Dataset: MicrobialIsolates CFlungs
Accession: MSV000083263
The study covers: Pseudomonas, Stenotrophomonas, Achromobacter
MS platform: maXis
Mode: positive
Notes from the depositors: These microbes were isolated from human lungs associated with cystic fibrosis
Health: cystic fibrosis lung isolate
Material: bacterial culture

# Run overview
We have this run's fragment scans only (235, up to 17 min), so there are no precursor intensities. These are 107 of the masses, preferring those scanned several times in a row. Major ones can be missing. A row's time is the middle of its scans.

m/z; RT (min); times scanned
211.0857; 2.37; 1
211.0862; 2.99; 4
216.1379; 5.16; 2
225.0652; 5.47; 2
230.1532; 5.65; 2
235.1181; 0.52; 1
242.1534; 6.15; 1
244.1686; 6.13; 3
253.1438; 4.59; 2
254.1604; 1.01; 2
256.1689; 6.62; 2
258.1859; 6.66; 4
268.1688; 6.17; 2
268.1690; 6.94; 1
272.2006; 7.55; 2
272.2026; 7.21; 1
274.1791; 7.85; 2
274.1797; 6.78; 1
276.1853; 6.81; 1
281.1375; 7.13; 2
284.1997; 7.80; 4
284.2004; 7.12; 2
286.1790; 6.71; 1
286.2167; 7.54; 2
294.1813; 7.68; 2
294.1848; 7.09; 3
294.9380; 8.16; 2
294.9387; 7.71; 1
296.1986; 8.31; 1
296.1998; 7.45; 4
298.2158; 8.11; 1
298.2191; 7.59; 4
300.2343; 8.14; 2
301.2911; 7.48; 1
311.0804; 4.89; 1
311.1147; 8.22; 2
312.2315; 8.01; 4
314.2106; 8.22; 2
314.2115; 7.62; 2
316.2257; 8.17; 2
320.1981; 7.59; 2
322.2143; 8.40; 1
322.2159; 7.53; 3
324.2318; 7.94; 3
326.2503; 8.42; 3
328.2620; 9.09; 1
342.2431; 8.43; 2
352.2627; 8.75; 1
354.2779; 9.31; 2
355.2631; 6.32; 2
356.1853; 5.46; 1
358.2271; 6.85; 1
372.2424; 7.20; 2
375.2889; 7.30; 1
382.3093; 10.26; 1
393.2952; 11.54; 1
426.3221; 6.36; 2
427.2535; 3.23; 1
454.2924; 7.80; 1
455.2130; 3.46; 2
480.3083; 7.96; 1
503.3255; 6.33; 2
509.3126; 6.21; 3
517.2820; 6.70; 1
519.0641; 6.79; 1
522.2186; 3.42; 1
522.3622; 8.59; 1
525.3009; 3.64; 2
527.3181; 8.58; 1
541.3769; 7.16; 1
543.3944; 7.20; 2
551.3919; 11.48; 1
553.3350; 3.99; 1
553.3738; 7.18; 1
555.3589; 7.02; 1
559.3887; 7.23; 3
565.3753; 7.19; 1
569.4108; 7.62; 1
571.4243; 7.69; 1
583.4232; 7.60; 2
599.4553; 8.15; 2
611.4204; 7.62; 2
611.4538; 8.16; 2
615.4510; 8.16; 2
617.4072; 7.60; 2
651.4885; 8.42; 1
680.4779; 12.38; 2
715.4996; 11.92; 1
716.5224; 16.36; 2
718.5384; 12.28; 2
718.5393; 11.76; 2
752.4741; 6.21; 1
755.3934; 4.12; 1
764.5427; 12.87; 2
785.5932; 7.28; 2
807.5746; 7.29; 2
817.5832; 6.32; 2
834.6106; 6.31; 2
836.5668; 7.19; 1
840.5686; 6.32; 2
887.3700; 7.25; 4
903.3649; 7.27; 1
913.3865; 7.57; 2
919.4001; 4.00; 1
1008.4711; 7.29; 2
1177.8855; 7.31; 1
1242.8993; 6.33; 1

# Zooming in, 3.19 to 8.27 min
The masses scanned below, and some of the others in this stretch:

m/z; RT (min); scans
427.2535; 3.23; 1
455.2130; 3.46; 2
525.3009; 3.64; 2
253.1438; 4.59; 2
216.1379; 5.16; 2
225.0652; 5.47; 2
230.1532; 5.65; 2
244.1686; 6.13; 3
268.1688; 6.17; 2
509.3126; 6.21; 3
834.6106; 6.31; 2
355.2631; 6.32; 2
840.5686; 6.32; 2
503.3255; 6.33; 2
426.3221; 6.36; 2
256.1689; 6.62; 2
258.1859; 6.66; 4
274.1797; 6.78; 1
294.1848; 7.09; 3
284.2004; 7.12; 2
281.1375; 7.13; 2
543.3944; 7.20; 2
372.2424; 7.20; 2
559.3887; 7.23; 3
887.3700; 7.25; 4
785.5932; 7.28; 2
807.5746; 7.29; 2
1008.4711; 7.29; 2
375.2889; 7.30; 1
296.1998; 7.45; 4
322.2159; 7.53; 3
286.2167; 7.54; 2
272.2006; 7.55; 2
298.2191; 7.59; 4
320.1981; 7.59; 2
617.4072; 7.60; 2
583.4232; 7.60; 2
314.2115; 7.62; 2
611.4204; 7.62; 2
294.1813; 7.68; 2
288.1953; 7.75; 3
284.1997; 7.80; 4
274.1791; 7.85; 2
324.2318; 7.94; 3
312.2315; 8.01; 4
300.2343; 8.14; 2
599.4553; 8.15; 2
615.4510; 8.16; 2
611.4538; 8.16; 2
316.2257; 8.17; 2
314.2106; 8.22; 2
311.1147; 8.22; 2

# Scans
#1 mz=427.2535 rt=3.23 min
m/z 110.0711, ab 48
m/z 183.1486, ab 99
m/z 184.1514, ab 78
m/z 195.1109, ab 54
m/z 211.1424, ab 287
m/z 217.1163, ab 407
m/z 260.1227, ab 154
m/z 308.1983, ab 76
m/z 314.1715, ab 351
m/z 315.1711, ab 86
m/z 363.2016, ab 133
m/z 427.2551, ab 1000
Likely formula C20H34N4O6 ([M+H]+, ion C20H35N4O6+). Confidence 0.70.
Assigned peaks:
  110.0711 C5H8N3+
  183.1486 C10H19N2O+
  211.1424 C11H19N2O2+
  217.1163 C9H17N2O4+
  260.1227 C10H18N3O5+
  314.1715 C14H24N3O5+
  315.1711 C18H23N2O3+
  363.2016 C18H27N4O4+
  427.2551 C20H35N4O6+ (precursor)

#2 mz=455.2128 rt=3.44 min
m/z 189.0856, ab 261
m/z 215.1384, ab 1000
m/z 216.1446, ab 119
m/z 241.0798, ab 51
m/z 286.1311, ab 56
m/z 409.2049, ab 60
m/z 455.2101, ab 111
Tentative composition C20H31N4O8+. A better scan would help confirm this. Confidence 0.87.
Assigned peaks:
  189.0856 C7H13N2O4+
  215.1384 C10H19N2O3+
  241.0798 C10H13N2O5+
  409.2049 C19H29N4O6+
  455.2101 C20H31N4O8+ (precursor)

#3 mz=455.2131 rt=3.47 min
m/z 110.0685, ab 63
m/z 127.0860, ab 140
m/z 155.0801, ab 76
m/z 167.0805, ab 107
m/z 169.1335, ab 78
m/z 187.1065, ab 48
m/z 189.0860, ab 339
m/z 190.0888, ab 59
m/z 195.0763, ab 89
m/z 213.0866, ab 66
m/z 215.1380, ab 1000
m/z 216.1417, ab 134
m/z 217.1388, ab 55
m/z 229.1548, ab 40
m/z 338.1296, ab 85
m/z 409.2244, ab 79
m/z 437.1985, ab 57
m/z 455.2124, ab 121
Tentative composition C20H31N4O8+. Confidence 0.89.
Assigned peaks:
  127.0860 C6H11N2O+
  155.0801 C7H11N2O2+
  167.0805 C8H11N2O2+
  169.1335 C9H17N2O+
  187.1065 C8H15N2O3+
  189.0860 C7H13N2O4+
  195.0763 C9H11N2O3+
  213.0866 C9H13N2O4+
  215.1380 C10H19N2O3+
  229.1548 C11H21N2O3+
  455.2124 C20H31N4O8+ (precursor)

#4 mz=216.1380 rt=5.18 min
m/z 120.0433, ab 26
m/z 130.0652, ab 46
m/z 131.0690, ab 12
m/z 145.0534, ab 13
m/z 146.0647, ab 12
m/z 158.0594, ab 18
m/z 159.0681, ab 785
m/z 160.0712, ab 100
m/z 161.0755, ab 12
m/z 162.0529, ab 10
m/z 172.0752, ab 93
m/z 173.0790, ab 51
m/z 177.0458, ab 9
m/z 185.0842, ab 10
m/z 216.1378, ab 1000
[M+H]+ of C14H17NO; best candidate, uncertain: Pseudane V, CCCCCc1cc(=O)c2ccccc2[nH]1. Confidence 0.55. Class: Quinolines and derivatives.
Possible structures for C14H17NO [M+H]+ (probability):
  Pseudane V, CCCCCc1cc(=O)c2ccccc2[nH]1, p=0.55
  2-isopentylquinoline-4-one, CC(C)CCc1cc(=O)c2ccccc2[nH]1, p=0.10
  none of these, p=0.35
Assigned peaks:
  130.0652 C9H8N+
  159.0681 C10H9NO+•
  172.0752 C11H10NO+
  216.1378 C14H18NO+ (precursor)

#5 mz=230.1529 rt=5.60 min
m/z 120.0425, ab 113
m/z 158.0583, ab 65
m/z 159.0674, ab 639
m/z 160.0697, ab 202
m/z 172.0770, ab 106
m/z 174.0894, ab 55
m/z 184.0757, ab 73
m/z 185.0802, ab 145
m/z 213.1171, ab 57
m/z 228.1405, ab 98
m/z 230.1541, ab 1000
Tentative composition C15H20NO+. The call may need more than this one scan.

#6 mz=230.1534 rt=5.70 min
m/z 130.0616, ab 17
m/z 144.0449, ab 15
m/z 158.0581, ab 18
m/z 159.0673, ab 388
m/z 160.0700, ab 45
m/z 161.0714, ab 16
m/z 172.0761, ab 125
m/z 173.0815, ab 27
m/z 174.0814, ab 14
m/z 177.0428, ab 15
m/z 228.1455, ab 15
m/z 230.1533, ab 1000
Tentative composition C15H20NO+. The call may need more than this one scan. Confidence 0.73.
Possible structures for C15H19NO [M+H]+ (probability):
  2-hexyl-1H-quinolin-4-one, CCCCCCc1cc(=O)c2ccccc2[nH]1 (in silico), p=0.12
  2-(2,3-dimethylbutyl)quinoline-4-one, CC(C)C(C)Cc1cc(=O)c2ccccc2[nH]1, p=0.04
  none of these, p=0.84
Assigned peaks:
  159.0673 C10H9NO+•
  172.0761 C11H10NO+
  230.1533 C15H20NO+ (precursor)

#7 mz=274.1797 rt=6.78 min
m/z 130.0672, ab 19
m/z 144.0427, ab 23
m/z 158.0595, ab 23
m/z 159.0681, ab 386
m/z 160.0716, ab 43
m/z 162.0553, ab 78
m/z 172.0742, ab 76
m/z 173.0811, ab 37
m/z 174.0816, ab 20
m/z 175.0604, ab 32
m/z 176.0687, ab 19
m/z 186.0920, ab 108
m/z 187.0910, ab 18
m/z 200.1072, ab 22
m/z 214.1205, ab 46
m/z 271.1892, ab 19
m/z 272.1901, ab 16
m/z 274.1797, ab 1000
Tentative composition C17H24NO2+. Another ion of the same compound would help confirm this. Confidence 0.57.
Assigned peaks:
  158.0595 C10H8NO+
  159.0681 C10H9NO+•
  162.0553 C9H8NO2+
  172.0742 C11H10NO+
  186.0920 C12H12NO+
  200.1072 C13H14NO+
  274.1797 C17H24NO2+ (precursor)

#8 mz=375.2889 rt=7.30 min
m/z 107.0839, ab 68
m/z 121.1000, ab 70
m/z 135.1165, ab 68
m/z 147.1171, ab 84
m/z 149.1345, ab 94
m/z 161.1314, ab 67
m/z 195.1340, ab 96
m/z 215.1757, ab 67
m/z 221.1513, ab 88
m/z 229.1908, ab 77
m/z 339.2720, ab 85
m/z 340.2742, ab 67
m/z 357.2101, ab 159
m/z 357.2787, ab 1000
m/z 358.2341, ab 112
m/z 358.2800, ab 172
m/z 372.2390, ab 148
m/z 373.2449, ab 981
Likely formula C24H38O3 ([M+H]+, ion C24H39O3+). Much of the strong signal is not assigned to this ion.

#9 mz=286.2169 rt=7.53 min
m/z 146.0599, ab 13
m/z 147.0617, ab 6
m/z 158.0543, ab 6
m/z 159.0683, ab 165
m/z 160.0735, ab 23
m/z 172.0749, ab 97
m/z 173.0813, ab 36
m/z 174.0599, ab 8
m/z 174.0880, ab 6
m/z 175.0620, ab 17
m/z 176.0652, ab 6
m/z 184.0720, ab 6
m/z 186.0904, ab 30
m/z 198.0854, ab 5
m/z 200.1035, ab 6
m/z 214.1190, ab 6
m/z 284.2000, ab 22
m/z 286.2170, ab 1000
Tentatively 2-Decyl-1H-quinolin-4-one, CCCCCCCCCCc1cc(=O)c2ccccc2[nH]1 or a related isomer (C19H27NO, [M+H]+). Confidence 0.53.
Assigned peaks:
  146.0599 C9H8NO+
  159.0683 C10H9NO+•
  172.0749 C11H10NO+
  186.0904 C12H12NO+
  286.2170 C19H28NO+ (precursor)

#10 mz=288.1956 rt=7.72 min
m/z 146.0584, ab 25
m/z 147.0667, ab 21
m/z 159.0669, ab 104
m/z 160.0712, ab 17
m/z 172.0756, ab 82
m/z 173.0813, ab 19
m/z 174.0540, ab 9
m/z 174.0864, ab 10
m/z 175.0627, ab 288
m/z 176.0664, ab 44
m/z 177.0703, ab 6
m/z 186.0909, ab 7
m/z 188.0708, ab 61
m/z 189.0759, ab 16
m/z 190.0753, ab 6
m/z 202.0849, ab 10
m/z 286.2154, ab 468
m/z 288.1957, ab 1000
Ion formula C18H26NO2+; adduct and structure open. Confidence 1.00. Class: Quinolines and derivatives.
Assigned peaks:
  159.0669 C10H9NO+•
  172.0756 C11H10NO+
  175.0627 C10H9NO2+•
  188.0708 C11H10NO2+
  288.1957 C18H26NO2+ (precursor)

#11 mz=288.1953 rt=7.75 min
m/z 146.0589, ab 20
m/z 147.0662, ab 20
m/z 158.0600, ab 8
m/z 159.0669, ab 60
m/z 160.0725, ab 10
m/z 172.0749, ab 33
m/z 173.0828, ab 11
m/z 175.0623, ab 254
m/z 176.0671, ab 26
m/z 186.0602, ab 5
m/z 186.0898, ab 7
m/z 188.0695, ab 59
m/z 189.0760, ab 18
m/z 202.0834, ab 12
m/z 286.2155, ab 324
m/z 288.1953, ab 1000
Ion formula C18H26NO2+; adduct and structure open. Confidence 1.00. Class: Quinolines and derivatives.
Assigned peaks:
  146.0589 C9H8NO+
  159.0669 C10H9NO+•
  172.0749 C11H10NO+
  175.0623 C10H9NO2+•
  188.0695 C11H10NO2+
  288.1953 C18H26NO2+ (precursor)

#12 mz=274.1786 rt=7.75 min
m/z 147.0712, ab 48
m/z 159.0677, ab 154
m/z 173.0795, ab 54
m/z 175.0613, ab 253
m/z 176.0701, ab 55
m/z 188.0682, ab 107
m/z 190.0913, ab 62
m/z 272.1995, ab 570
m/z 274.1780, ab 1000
Ion formula C17H24NO2+; adduct and structure open. A better scan would help confirm this.

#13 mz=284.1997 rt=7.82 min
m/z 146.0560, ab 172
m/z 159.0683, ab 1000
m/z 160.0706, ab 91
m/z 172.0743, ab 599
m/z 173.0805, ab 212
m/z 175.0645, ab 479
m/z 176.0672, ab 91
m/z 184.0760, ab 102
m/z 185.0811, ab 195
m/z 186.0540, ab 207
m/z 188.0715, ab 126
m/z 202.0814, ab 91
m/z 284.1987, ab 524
Ion formula C19H26NO+; adduct and structure open. Confidence 0.93. Class: Quinolines and derivatives. A better scan would help confirm this.
Possible structures for C19H25NO [M+H]+ (probability):
  CCCCCCCCC=Cc1cc(=O)c2ccccc2[nH]1 (in silico), p=0.13
  none of these, p=0.87
Assigned peaks:
  159.0683 C10H9NO+•
  172.0743 C11H10NO+
  184.0760 C12H10NO+
  284.1987 C19H26NO+ (precursor)

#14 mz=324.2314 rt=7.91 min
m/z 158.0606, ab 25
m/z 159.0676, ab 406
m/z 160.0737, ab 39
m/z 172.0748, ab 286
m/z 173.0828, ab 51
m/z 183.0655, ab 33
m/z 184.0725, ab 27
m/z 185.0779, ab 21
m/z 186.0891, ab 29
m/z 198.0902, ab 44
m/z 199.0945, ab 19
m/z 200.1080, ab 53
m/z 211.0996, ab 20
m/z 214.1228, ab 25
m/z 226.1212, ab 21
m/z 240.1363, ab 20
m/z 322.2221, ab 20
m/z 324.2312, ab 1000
Tentative composition C22H30NO+. Confidence 0.67.
Assigned peaks:
  158.0606 C10H8NO+
  159.0676 C10H9NO+•
  172.0748 C11H10NO+
  173.0828 C11H11NO+•
  198.0902 C13H12NO+
  200.1080 C13H14NO+
  214.1228 C14H16NO+
  226.1212 C15H16NO+
  240.1363 C16H18NO+
  324.2312 C22H30NO+ (precursor)

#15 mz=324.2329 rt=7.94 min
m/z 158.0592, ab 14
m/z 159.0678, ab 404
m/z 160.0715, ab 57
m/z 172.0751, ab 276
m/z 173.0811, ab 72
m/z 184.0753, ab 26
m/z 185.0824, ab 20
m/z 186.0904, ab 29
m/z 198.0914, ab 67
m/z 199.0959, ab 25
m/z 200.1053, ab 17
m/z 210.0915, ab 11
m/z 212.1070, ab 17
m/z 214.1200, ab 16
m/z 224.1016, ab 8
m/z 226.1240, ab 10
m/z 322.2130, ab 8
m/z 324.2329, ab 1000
Tentative composition C22H30NO+. Confidence 0.67.
Assigned peaks:
  159.0678 C10H9NO+•
  172.0751 C11H10NO+
  184.0753 C12H10NO+
  186.0904 C12H12NO+
  198.0914 C13H12NO+
  200.1053 C13H14NO+
  212.1070 C14H14NO+
  324.2329 C22H30NO+ (precursor)

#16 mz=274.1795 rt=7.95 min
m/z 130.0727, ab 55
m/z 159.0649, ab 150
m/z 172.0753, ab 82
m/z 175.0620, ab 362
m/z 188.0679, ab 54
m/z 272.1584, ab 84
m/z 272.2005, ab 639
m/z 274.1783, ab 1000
Tentative composition C17H24NO2+. The call may need more than this one scan.

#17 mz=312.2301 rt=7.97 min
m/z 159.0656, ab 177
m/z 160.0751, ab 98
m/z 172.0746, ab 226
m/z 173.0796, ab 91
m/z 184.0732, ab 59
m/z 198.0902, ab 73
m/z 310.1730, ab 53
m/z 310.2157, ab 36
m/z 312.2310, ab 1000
Likely formula C21H29NO ([M+H]+, ion C21H30NO+).

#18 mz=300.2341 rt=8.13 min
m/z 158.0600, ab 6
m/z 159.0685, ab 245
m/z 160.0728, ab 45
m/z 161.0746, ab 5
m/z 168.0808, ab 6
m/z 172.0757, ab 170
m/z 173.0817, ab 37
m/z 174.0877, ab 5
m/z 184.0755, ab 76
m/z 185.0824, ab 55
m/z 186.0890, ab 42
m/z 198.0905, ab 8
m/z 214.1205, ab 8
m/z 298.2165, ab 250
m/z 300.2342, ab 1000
Candidate ion formulas, none certain: C20H30NO+ 0.61. If right, neutral C20H29NO, [M+H]+.

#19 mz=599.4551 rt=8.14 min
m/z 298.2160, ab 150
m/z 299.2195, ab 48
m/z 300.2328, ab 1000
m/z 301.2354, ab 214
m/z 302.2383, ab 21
Tentative composition C40H59N2O2+. Confidence 0.78.
Assigned peaks:
  298.2160 C20H28NO+
  300.2328 C20H30NO+

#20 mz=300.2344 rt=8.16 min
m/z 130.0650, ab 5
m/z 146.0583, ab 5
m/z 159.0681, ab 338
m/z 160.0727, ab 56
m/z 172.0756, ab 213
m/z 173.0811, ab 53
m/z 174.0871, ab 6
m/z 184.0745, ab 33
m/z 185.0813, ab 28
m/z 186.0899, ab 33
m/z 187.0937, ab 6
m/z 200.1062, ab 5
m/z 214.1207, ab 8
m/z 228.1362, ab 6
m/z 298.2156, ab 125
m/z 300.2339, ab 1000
Tentatively 2-Undecyl-4(1H)-quinolinone, CCCCCCCCCCCc1cc(=O)c2ccccc2[nH]1 or a related isomer (C20H29NO, [M+H]+). Confidence 0.68.
Assigned peaks:
  159.0681 C10H9NO+•
  172.0756 C11H10NO+
  186.0899 C12H12NO+
  300.2339 C20H30NO+ (precursor)

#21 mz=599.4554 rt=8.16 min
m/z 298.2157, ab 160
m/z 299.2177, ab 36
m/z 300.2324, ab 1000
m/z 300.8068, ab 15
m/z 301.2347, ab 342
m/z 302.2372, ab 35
Tentative composition C40H59N2O2+. Confidence 0.78.
Assigned peaks:
  298.2157 C20H28NO+
  300.2324 C20H30NO+

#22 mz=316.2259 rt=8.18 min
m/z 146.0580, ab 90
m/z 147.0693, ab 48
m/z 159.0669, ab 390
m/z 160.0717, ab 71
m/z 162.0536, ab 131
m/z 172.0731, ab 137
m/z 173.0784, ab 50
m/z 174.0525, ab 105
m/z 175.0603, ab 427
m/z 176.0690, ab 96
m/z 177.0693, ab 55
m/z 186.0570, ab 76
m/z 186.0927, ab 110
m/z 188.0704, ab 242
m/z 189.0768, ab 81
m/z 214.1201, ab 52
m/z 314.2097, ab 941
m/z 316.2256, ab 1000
Tentative composition C20H30NO2+. A better scan would help confirm this.

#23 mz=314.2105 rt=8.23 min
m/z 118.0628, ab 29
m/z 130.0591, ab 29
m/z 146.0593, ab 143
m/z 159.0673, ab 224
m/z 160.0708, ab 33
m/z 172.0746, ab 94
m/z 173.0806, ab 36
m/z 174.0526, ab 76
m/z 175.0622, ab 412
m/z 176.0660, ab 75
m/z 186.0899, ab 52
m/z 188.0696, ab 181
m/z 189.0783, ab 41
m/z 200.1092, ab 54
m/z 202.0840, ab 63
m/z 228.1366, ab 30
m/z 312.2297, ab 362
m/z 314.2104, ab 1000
Likely formula C20H27NO2 ([M+H]+, ion C20H28NO2+). Confidence 0.90. Class: Quinolines and derivatives.
Possible structures for C20H27NO2 [M+H]+ (probability):
  1-hydroxy-2-[(Z)-undec-4-enyl]quinolin-4-one, CCCCCCC=CCCCc1cc(=O)c2ccccc2n1O, p=0.27
  1-methoxy-3-methyl-2-[(E)-non-2-enyl]quinolin-4-one, CCCCCCC=CCc1c(C)c(=O)c2ccccc2n1OC, p=0.04
  none of these, p=0.69
Assigned peaks:
  146.0593 C9H8NO+
  159.0673 C10H9NO+•
  172.0746 C11H10NO+
  175.0622 C10H9NO2+•
  186.0899 C12H12NO+
  188.0696 C11H10NO2+
  228.1366 C15H18NO+
  314.2104 C20H28NO2+ (precursor)

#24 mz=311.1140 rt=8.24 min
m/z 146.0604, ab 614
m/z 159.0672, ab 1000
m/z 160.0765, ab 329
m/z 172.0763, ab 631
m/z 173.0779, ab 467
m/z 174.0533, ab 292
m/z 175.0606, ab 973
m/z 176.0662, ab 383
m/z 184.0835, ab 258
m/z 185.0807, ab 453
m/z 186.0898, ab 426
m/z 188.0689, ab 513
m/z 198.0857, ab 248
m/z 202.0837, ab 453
Candidate ion formulas, none certain: C16H15N4O3+ 0.62. If right, neutral C16H14N4O3, [M+H]+. If C16H15N4O3+: assigned product ions: 185.0807 C10H9N4+, 175.0606 C8H7N4O+, 172.0763 C11H10NO+, 160.0765 C10H10NO+, 146.0604 C9H8NO+.

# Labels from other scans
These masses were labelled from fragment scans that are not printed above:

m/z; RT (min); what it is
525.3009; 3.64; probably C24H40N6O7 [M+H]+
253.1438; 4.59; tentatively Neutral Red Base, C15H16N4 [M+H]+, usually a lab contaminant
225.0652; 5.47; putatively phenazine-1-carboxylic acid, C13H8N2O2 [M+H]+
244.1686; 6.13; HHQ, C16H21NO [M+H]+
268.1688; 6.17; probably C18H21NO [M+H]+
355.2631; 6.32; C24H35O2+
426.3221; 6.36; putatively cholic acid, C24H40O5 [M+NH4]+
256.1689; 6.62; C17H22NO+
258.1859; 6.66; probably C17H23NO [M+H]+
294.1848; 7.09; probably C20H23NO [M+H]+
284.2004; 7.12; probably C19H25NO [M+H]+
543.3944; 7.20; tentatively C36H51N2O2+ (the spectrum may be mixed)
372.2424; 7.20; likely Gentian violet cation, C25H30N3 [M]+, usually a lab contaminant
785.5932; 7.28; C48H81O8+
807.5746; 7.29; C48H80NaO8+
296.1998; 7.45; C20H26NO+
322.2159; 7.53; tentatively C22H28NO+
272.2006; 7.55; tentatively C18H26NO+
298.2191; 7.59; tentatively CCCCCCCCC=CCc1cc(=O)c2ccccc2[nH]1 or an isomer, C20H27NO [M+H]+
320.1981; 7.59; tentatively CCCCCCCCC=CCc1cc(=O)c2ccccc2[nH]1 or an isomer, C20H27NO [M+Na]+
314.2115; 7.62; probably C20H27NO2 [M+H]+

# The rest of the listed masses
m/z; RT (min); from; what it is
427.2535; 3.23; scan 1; probably C20H34N4O6 [M+H]+
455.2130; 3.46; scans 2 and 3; tentatively C20H31N4O8+
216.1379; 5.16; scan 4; tentatively Pseudane V, C14H17NO [M+H]+
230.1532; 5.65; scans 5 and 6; tentatively C15H20NO+
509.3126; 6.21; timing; probably [2M+Na]+ of the molecule that gives 244.1686 (HHQ)
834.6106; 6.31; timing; probably [2M+NH4]+ of the molecule that gives 426.3221 (putatively cholic acid)
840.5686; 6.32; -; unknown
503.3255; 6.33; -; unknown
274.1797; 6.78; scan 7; tentatively C17H24NO2+
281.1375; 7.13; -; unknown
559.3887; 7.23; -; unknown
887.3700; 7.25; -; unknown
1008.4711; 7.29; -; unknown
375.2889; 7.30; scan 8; probably C24H38O3 [M+H]+ (the spectrum may be mixed)
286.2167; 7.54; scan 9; tentatively 2-Decyl-1H-quinolin-4-one or an isomer, C19H27NO [M+H]+
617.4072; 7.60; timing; probably [2M+Na]+ of the molecule that gives 320.1981 (tentatively CCCCCCCCC=CCc1cc(=O)c2ccccc2[nH]1 or an isomer)
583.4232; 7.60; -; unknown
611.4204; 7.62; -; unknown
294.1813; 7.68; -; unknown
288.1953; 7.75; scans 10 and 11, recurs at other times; C18H26NO2+ (perhaps background, or a peak's tail)
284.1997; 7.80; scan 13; probably C19H26NO+
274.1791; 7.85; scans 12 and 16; probably C17H24NO2+
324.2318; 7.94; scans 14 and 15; tentatively C22H30NO+
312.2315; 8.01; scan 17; probably C21H29NO [M+H]+
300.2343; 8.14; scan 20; tentatively 2-Undecyl-4(1H)-quinolinone or an isomer, C20H29NO [M+H]+
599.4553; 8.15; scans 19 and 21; tentatively C40H59N2O2+
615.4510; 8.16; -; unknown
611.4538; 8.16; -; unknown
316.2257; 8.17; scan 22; tentatively C20H30NO2+
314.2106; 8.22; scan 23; probably C20H27NO2 [M+H]+
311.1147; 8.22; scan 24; unknown

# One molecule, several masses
- At 6.13 min, 2 masses probably come from one molecule, HHQ (C16H21NO): 244.1686 [M+H]+ and 509.3126 [2M+Na]+.
- At 6.36 min, 2 masses probably come from one molecule, putatively cholic acid (C24H40O5): 426.3221 [M+NH4]+ and 834.6106 [2M+NH4]+.
- At 7.59 min, 2 masses probably come from one molecule, tentatively CCCCCCCCC=CCc1cc(=O)c2ccccc2[nH]1 or an isomer (C20H27NO): 320.1981 [M+Na]+ and 617.4072 [2M+Na]+.